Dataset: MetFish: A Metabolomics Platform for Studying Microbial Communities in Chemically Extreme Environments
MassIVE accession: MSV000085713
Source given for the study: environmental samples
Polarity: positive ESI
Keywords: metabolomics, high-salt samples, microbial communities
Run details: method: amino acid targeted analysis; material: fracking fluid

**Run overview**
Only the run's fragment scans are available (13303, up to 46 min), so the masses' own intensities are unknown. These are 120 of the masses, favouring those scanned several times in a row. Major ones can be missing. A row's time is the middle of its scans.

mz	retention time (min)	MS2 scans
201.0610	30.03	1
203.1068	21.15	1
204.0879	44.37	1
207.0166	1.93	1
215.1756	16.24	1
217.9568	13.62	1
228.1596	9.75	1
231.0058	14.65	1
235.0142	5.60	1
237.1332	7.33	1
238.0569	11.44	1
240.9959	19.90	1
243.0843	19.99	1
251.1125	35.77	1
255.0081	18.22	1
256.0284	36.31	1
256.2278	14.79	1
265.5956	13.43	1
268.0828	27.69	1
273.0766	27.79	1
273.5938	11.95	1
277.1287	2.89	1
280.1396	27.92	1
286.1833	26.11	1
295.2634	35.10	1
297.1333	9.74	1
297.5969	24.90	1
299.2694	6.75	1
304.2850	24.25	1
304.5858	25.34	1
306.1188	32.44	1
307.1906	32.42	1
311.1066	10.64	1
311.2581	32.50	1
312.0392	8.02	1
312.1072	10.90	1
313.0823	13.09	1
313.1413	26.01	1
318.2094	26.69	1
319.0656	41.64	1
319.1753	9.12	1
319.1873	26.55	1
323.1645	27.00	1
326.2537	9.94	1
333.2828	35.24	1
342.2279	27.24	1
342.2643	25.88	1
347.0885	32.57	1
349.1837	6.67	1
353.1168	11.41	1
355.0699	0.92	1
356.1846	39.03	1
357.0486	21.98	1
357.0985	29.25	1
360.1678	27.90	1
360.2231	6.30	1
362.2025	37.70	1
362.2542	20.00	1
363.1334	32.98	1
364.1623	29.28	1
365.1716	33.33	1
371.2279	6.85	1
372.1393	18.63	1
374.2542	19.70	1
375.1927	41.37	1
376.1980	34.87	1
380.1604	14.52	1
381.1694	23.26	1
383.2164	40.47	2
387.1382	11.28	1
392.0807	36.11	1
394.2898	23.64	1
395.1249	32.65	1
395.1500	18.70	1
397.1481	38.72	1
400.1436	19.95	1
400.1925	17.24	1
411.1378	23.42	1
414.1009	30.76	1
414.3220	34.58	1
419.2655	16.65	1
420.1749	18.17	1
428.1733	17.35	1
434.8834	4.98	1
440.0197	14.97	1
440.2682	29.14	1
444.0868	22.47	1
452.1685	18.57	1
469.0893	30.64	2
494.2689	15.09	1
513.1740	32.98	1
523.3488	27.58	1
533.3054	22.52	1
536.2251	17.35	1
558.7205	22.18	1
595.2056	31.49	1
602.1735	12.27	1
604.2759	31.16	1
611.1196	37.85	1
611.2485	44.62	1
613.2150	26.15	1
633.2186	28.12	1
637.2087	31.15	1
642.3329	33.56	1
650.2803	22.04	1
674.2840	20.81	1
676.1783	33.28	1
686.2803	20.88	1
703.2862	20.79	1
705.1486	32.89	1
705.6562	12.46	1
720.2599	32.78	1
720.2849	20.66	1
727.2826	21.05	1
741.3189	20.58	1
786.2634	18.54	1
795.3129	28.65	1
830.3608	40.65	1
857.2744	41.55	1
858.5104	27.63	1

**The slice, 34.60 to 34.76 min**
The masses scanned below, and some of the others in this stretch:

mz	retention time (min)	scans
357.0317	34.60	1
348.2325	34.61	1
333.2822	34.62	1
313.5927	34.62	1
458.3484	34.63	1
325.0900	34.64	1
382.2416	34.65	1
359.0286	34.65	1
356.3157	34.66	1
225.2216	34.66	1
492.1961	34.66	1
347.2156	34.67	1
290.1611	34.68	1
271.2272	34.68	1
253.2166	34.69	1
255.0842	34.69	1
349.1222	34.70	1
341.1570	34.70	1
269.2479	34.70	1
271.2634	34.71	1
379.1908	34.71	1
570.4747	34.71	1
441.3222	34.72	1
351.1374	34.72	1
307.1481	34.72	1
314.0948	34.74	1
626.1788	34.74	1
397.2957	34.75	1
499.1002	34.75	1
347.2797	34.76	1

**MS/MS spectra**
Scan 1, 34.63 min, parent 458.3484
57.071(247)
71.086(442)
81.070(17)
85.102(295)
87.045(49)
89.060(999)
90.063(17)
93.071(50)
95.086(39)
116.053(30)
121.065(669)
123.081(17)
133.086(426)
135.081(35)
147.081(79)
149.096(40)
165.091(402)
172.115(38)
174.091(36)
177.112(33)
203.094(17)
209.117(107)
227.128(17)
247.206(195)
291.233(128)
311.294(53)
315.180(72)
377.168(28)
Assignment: Tentatively CCCCCCCCCc1ccc(OCCOCCOCCOCCOCCO)cc1 or a related isomer (C25H44O6, [M+NH4]+). (p = 0.51). Class: Benzene and substituted derivatives.
Peak formulas, by exact mass: m/z 57.071 C4H9+; m/z 71.086 C5H11+; m/z 85.102 C6H13+; m/z 87.045 C4H7O2+; m/z 93.071 C7H9+; m/z 121.065 C8H9O+; m/z 147.081 C10H11O+; m/z 149.096 C10H13O+; m/z 165.091 C10H13O2+; m/z 209.117 C12H17O3+; m/z 247.206 C17H27O+
Candidates for C25H44O6 [M+NH4]+, with the chance of each: CCCCCCCCCc1ccc(OCCOCCOCCOCCOCCO)cc1 (9%); CCCCCCC(C)(C)c1ccc(OCCOCCOCCOCCOCCO)cc1 (9%); none of these (82%)

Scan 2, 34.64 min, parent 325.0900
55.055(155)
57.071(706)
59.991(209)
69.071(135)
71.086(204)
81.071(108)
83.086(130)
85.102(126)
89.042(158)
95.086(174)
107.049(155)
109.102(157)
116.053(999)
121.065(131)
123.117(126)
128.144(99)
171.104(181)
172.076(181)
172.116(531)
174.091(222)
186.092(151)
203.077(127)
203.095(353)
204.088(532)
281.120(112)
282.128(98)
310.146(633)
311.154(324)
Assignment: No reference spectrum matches. No formula scored well. Fragments with one fitting formula: 123.117 C9H15+, 121.065 C8H9O+, 109.102 C8H13+, 95.086 C7H11+, 85.102 C6H13+, 83.086 C6H11+, 81.071 C6H9+, 71.086 C5H11+, 69.071 C5H9+, 57.071 C4H9+.

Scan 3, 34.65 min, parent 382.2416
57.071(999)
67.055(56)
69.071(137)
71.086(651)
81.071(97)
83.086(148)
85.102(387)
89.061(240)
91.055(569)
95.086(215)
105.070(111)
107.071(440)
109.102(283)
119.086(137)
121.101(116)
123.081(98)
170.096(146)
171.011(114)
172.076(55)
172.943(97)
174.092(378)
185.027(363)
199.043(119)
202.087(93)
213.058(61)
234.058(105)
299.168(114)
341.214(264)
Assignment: Tentative composition C21H36NO3S+. (p = 0.72).
Peak formulas, by exact mass: m/z 57.071 C4H9+; m/z 67.055 C5H7+; m/z 69.071 C5H9+; m/z 71.086 C5H11+; m/z 81.071 C6H9+; m/z 83.086 C6H11+; m/z 85.102 C6H13+; m/z 91.055 C7H7+; m/z 95.086 C7H11+; m/z 105.070 C8H9+; m/z 107.071 C4H11O3+; m/z 109.102 C8H13+; m/z 119.086 C9H11+; m/z 121.101 C9H13+; m/z 123.081 C8H11O+; m/z 171.011 C7H7O3S+; m/z 172.076 C11H10NO+; m/z 185.027 C8H9O3S+; m/z 199.043 C9H11O3S+; m/z 202.087 C12H12NO2+; m/z 299.168 C16H27O3S+ (loss of C5H9N)

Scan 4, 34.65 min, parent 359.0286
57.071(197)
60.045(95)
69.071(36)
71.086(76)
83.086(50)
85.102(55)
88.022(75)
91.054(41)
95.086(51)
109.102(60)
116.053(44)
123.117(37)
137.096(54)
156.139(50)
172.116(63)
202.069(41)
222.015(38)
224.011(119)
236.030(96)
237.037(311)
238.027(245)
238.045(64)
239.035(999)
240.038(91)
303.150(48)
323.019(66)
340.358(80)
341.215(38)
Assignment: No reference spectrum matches. No formula scored well. Fragments with one fitting formula: 109.102 C8H13+, 95.086 C7H11+, 85.102 C6H13+, 71.086 C5H11+, 60.045 C2H6NO+, 57.071 C4H9+.

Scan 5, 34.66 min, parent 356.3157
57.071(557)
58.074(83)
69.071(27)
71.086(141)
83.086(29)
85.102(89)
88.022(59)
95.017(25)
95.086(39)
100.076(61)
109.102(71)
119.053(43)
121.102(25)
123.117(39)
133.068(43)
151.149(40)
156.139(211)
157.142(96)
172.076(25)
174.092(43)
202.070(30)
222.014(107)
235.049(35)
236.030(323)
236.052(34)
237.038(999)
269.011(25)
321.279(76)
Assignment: Tentative composition C21H42NO3+. Some main peaks are unassigned, so the spectrum may be mixed.

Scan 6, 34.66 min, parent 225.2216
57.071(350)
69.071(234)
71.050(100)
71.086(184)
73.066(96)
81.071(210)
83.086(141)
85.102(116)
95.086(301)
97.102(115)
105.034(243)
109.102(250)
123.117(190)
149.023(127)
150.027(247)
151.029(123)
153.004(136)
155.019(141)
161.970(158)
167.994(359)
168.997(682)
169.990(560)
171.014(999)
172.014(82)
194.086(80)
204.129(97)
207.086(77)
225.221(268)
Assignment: Ion C15H29O+, likely [M+H]+ of C15H28O; structure open.

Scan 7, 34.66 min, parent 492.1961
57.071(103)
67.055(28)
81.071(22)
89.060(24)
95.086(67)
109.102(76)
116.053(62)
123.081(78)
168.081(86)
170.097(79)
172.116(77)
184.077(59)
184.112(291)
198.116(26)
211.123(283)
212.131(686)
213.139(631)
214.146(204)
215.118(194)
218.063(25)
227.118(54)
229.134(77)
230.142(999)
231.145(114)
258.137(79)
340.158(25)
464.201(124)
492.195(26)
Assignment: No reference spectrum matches. No formula scored well. Fragments with one fitting formula: 123.081 C8H11O+, 109.102 C8H13+, 95.086 C7H11+, 57.071 C4H9+.

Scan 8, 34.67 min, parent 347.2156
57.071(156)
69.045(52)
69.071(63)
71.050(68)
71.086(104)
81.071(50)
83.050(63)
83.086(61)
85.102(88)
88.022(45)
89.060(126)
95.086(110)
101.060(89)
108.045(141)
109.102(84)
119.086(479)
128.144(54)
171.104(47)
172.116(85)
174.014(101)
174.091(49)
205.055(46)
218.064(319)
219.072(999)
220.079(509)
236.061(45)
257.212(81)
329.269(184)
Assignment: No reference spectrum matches. No formula scored well. Fragments with one fitting formula: 128.144 C8H18N+, 119.086 C9H11+, 109.102 C8H13+, 108.045 C6H6NO+, 101.060 C5H9O2+, 95.086 C7H11+, 89.060 C4H9O2+, 85.102 C6H13+, 83.086 C6H11+, 83.050 C5H7O+, 71.086 C5H11+, 71.050 C4H7O+, 69.071 C5H9+, 69.045 C3H5N2+, 57.071 C4H9+.

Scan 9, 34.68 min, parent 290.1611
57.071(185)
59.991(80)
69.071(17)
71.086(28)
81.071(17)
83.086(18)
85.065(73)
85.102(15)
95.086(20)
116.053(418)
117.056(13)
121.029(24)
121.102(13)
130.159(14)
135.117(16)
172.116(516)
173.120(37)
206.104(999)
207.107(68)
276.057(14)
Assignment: Ion C14H28NOS2+, likely [M+H]+ of C14H27NOS2; structure open. (p = 0.70).
Peak formulas, by exact mass: m/z 57.071 C4H9+; m/z 59.991 CH2NS+; m/z 85.065 C5H9O+; m/z 116.053 C5H10NS+; m/z 172.116 C9H18NS+; m/z 206.104 C9H20NS2+ (loss of C5H8O)

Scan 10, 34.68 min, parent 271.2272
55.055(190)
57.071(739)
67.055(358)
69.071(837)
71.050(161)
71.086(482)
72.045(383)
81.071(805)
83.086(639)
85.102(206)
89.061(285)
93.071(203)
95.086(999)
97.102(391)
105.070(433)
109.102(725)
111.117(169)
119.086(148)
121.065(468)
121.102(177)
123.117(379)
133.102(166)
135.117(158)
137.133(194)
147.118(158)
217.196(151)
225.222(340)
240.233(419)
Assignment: Composition C16H31O3+; not identified further. (p = 1.00).
Peak formulas, by exact mass: m/z 55.055 C4H7+; m/z 57.071 C4H9+; m/z 67.055 C5H7+; m/z 69.071 C5H9+; m/z 71.050 C4H7O+; m/z 71.086 C5H11+; m/z 81.071 C6H9+; m/z 83.086 C6H11+; m/z 85.102 C6H13+; m/z 93.071 C7H9+; m/z 95.086 C7H11+; m/z 97.102 C7H13+; m/z 105.070 C8H9+; m/z 109.102 C8H13+; m/z 111.117 C8H15+; m/z 119.086 C9H11+; m/z 121.065 C8H9O+; m/z 121.102 C9H13+; m/z 123.117 C9H15+; m/z 133.102 C10H13+; m/z 135.117 C10H15+; m/z 137.133 C10H17+; m/z 147.118 C11H15+; m/z 217.196 C16H25+ (loss of 3 H2O); m/z 225.222 C15H29O+ (loss of CH2O2)

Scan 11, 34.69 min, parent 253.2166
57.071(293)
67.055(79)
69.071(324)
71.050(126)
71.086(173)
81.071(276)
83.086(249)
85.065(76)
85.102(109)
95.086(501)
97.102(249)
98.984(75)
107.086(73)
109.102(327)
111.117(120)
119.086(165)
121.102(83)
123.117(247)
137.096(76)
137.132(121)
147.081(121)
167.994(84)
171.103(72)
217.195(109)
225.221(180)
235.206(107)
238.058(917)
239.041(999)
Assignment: Composition C16H29O2+; not identified further. (p = 1.00).
Peak formulas, by exact mass: m/z 57.071 C4H9+; m/z 67.055 C5H7+; m/z 69.071 C5H9+; m/z 71.050 C4H7O+; m/z 71.086 C5H11+; m/z 81.071 C6H9+; m/z 83.086 C6H11+; m/z 85.065 C5H9O+; m/z 85.102 C6H13+; m/z 95.086 C7H11+; m/z 97.102 C7H13+; m/z 107.086 C8H11+; m/z 109.102 C8H13+; m/z 111.117 C8H15+; m/z 119.086 C9H11+; m/z 121.102 C9H13+; m/z 123.117 C9H15+; m/z 137.132 C10H17+

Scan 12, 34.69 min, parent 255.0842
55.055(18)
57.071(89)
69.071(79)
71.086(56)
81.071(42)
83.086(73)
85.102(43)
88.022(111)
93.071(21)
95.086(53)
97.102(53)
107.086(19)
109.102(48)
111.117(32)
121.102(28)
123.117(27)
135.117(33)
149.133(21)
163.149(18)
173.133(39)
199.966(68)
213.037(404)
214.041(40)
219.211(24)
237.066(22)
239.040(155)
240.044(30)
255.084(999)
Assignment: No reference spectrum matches. No formula scored well. Neutral losses: C3H6 to 213.037. Fragments with one fitting formula: 97.102 C7H13+, 95.086 C7H11+, 93.071 C7H9+, 85.102 C6H13+, 83.086 C6H11+, 81.071 C6H9+, 71.086 C5H11+, 69.071 C5H9+, 57.071 C4H9+.

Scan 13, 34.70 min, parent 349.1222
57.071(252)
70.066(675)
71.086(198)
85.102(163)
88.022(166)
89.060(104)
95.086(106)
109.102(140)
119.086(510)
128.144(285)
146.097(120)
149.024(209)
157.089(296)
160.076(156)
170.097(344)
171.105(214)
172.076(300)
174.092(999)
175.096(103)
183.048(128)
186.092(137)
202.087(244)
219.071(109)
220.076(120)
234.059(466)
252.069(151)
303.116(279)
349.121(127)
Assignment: [M+H]+ of C17H20N2O4S; best candidate, uncertain: CN(C)c1cccc2c(S(=O)(=O)N3CCCC3C(=O)O)cccc12. (p = 0.55). Class: Naphthalenes.
Peak formulas, by exact mass: m/z 57.071 C4H9+; m/z 70.066 C4H8N+; m/z 71.086 C5H11+; m/z 85.102 C6H13+; m/z 88.022 C3H6NS+; m/z 95.086 C7H11+; m/z 109.102 C8H13+; m/z 119.086 C9H11+; m/z 146.097 C10H12N+; m/z 149.024 C8H5O3+; m/z 157.089 C11H11N+•; m/z 160.076 C10H10NO+; m/z 172.076 C11H10NO+; m/z 183.048 C9H11O2S+; m/z 186.092 C12H12NO+; m/z 202.087 C12H12NO2+; m/z 219.071 C9H15O4S+; m/z 220.076 C15H10NO+; m/z 234.059 C12H12NO2S+; m/z 252.069 C12H14NO3S+ (loss of C5H7NO); m/z 303.116 C16H19N2O2S+ (loss of CH2O2); m/z 349.121 C17H21N2O4S+ precursor
Candidates for C17H20N2O4S [M+H]+, with the chance of each: CN(C)c1cccc2c(S(=O)(=O)N3CCCC3C(=O)O)cccc12 (55%); none of these (45%)

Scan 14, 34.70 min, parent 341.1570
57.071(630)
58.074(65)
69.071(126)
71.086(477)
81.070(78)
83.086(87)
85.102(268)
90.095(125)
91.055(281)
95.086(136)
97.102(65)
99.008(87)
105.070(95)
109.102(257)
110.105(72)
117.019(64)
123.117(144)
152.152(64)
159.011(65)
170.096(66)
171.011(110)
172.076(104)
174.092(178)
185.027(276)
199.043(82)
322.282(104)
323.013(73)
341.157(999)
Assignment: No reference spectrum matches. Tentative formulas, best first: C12H25N2O9+ 0.16. Fragments with one fitting formula: 123.117 C9H15+, 109.102 C8H13+, 105.070 C8H9+, 99.008 C4H3O3+, 97.102 C7H13+, 95.086 C7H11+, 91.055 C7H7+, 85.102 C6H13+, 83.086 C6H11+, 81.070 C6H9+, 71.086 C5H11+, 69.071 C5H9+, 57.071 C4H9+. Possible markers: 91.055 (benzyl or tropylium).

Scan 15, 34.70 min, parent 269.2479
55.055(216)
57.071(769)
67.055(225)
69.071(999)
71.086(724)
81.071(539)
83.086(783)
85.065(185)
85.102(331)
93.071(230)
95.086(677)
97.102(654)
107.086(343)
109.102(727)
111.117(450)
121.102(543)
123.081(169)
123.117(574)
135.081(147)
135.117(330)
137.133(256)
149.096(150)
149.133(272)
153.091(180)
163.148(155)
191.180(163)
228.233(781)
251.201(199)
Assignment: Composition C17H33O2+; not identified further. (p = 0.99).
Peak formulas, by exact mass: m/z 55.055 C4H7+; m/z 57.071 C4H9+; m/z 67.055 C5H7+; m/z 69.071 C5H9+; m/z 71.086 C5H11+; m/z 81.071 C6H9+; m/z 83.086 C6H11+; m/z 85.065 C5H9O+; m/z 85.102 C6H13+; m/z 93.071 C7H9+; m/z 95.086 C7H11+; m/z 97.102 C7H13+; m/z 107.086 C8H11+; m/z 109.102 C8H13+; m/z 111.117 C8H15+; m/z 121.102 C9H13+; m/z 123.081 C8H11O+; m/z 123.117 C9H15+; m/z 135.117 C10H15+; m/z 137.133 C10H17+; m/z 191.180 C14H23+

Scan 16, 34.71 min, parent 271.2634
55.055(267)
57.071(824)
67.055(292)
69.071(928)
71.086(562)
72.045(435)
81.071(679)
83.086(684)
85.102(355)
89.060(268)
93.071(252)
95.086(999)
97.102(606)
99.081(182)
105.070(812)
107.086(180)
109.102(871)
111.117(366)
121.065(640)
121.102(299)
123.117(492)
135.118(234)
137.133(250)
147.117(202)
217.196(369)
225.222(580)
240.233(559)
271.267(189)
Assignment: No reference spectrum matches. No formula scored well. Neutral losses: C2H6O to 225.222. Fragments with one fitting formula: 111.117 C8H15+, 99.081 C6H11O+, 97.102 C7H13+, 89.060 C4H9O2+, 85.102 C6H13+, 83.086 C6H11+, 71.086 C5H11+, 69.071 C5H9+, 67.055 C5H7+, 57.071 C4H9+, 55.055 C4H7+. Possible markers: 89.060 (polyethylene glycol unit).

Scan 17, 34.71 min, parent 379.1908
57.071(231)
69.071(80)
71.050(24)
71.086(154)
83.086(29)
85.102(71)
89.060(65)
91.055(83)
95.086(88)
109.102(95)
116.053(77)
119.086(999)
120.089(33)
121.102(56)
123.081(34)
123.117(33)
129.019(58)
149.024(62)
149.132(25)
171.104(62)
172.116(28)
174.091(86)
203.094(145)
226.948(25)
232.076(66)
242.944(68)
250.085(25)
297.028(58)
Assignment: Tentative composition C24H27O4+. (p = 0.57).
Peak formulas, by exact mass: m/z 57.071 C4H9+; m/z 69.071 C5H9+; m/z 71.086 C5H11+; m/z 85.102 C6H13+; m/z 91.055 C7H7+; m/z 95.086 C7H11+; m/z 109.102 C8H13+; m/z 119.086 C9H11+; m/z 121.102 C9H13+; m/z 129.019 C5H5O4+; m/z 149.024 C8H5O3+

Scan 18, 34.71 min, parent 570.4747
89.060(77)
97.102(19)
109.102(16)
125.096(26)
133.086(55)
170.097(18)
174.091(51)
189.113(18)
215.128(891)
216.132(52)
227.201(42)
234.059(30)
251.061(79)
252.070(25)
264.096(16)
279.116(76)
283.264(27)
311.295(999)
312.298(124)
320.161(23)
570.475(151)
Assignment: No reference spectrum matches. Tentative formulas, best first: C33H64NO6+ 0.66. If C33H64NO6+: fragments: 311.295 C20H39O2+, 227.201 C14H27O2+, 215.128 C11H19O4+.

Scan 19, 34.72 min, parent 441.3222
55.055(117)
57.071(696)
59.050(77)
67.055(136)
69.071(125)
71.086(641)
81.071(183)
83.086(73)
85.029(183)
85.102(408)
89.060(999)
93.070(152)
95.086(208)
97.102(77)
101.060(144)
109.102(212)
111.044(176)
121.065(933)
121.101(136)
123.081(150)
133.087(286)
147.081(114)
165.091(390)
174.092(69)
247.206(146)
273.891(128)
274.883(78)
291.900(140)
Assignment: Elutes with scan 1, and the two masses fit one molecule, C25H44O6, as [M+NH4]+ there and [M+H]+ here. Tentatively CCCCCCCCCc1ccc(OCCOCCOCCOCCOCCO)cc1 or a related isomer (C25H44O6, [M+H]+). (p = 0.51). Class: Phenol ethers.
Peak formulas, by exact mass: m/z 55.055 C4H7+; m/z 57.071 C4H9+; m/z 59.050 C3H7O+; m/z 67.055 C5H7+; m/z 69.071 C5H9+; m/z 71.086 C5H11+; m/z 81.071 C6H9+; m/z 83.086 C6H11+; m/z 85.029 C4H5O2+; m/z 85.102 C6H13+; m/z 93.070 C7H9+; m/z 95.086 C7H11+; m/z 97.102 C7H13+; m/z 101.060 C5H9O2+; m/z 109.102 C8H13+; m/z 111.044 C6H7O2+; m/z 121.065 C8H9O+; m/z 121.101 C9H13+; m/z 123.081 C8H11O+; m/z 147.081 C10H11O+; m/z 165.091 C10H13O2+
Candidates for C25H44O6 [M+H]+, with the chance of each: CCCCCCCCCc1ccc(OCCOCCOCCOCCOCCO)cc1 (23%); none of these (77%)

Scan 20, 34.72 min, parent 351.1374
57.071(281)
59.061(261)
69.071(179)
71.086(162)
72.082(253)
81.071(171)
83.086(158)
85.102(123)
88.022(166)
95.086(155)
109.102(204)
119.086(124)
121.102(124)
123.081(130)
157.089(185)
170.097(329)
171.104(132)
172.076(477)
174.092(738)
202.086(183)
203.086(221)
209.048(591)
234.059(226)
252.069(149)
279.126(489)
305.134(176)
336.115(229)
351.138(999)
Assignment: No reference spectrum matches. No formula scored well. Neutral losses: CH2O2 to 305.134. Fragments with one fitting formula: 123.081 C8H11O+, 121.102 C9H13+, 119.086 C9H11+, 109.102 C8H13+, 95.086 C7H11+, 85.102 C6H13+, 83.086 C6H11+, 81.071 C6H9+, 72.082 C4H10N+, 71.086 C5H11+, 69.071 C5H9+, 59.061 C2H7N2+, 57.071 C4H9+.

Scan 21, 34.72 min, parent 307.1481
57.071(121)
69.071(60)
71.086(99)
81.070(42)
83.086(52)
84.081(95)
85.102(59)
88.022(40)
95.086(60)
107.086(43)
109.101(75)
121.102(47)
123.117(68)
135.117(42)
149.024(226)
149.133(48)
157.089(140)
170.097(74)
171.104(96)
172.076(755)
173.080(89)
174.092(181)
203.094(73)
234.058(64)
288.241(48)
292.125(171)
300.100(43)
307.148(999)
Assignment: Ion C16H23N2O2S+, likely [M+H]+ of C16H22N2O2S; structure open. (p = 0.99). Class: Naphthalenes.
Peak formulas, by exact mass: m/z 57.071 C4H9+; m/z 69.071 C5H9+; m/z 71.086 C5H11+; m/z 81.070 C6H9+; m/z 83.086 C6H11+; m/z 84.081 C5H10N+; m/z 85.102 C6H13+; m/z 88.022 C3H6NS+; m/z 95.086 C7H11+; m/z 107.086 C8H11+; m/z 109.101 C8H13+; m/z 121.102 C9H13+; m/z 123.117 C9H15+; m/z 135.117 C10H15+; m/z 149.133 C11H17+; m/z 157.089 C11H11N+•; m/z 172.076 C11H10NO+; m/z 292.125 C15H20N2O2S+•; m/z 307.148 C16H23N2O2S+ precursor

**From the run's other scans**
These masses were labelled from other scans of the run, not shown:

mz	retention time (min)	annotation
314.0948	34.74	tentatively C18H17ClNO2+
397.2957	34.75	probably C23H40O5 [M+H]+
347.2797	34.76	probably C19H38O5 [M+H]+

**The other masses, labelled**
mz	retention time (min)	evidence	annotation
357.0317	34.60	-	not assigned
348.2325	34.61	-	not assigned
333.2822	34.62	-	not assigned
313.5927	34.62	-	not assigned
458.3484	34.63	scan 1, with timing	probably [M+NH4]+ of the molecule that gives 441.3222 (tentatively CCCCCCCCCc1ccc(OCCOCCOCCOCCOCCO)cc1 or an isomer), usually a lab contaminant
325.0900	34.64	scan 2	not assigned
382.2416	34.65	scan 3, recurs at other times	tentatively C21H36NO3S+ (perhaps background, or a peak's tail)
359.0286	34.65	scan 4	not assigned
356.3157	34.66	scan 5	tentatively C21H42NO3+ (the spectrum may be mixed)
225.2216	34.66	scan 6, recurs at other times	probably C15H28O [M+H]+ (perhaps background, or a peak's tail)
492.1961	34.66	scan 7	not assigned
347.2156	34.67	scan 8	not assigned
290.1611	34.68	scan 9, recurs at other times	probably C14H27NOS2 [M+H]+ (perhaps background, or a peak's tail)
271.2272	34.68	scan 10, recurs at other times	C16H31O3+ (perhaps background, or a peak's tail)
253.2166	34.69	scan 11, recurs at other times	C16H29O2+ (perhaps background, or a peak's tail)
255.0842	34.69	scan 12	not assigned
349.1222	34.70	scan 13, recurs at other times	tentatively CN(C)c1cccc2c(S(=O)(=O)N3CCCC3C(=O)O)cccc12, C17H20N2O4S [M+H]+ (perhaps background, or a peak's tail)
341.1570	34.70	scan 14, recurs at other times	not assigned (perhaps background, or a peak's tail)
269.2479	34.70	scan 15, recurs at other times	C17H33O2+ (perhaps background, or a peak's tail)
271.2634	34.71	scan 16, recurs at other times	not assigned (perhaps background, or a peak's tail)
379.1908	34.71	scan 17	tentatively C24H27O4+
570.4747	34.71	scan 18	not assigned
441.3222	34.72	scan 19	tentatively CCCCCCCCCc1ccc(OCCOCCOCCOCCOCCO)cc1 or an isomer, C25H44O6 [M+H]+, usually a lab contaminant
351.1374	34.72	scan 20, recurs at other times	not assigned (perhaps background, or a peak's tail)
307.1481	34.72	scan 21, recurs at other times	probably C16H22N2O2S [M+H]+ (perhaps background, or a peak's tail)
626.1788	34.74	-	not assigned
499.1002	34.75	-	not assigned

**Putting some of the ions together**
- At 34.72 min, 2 masses probably come from one molecule, tentatively CCCCCCCCCc1ccc(OCCOCCOCCOCCOCCO)cc1 or an isomer (C25H44O6), usually a lab contaminant: 441.3222 [M+H]+ and 458.3484 [M+NH4]+.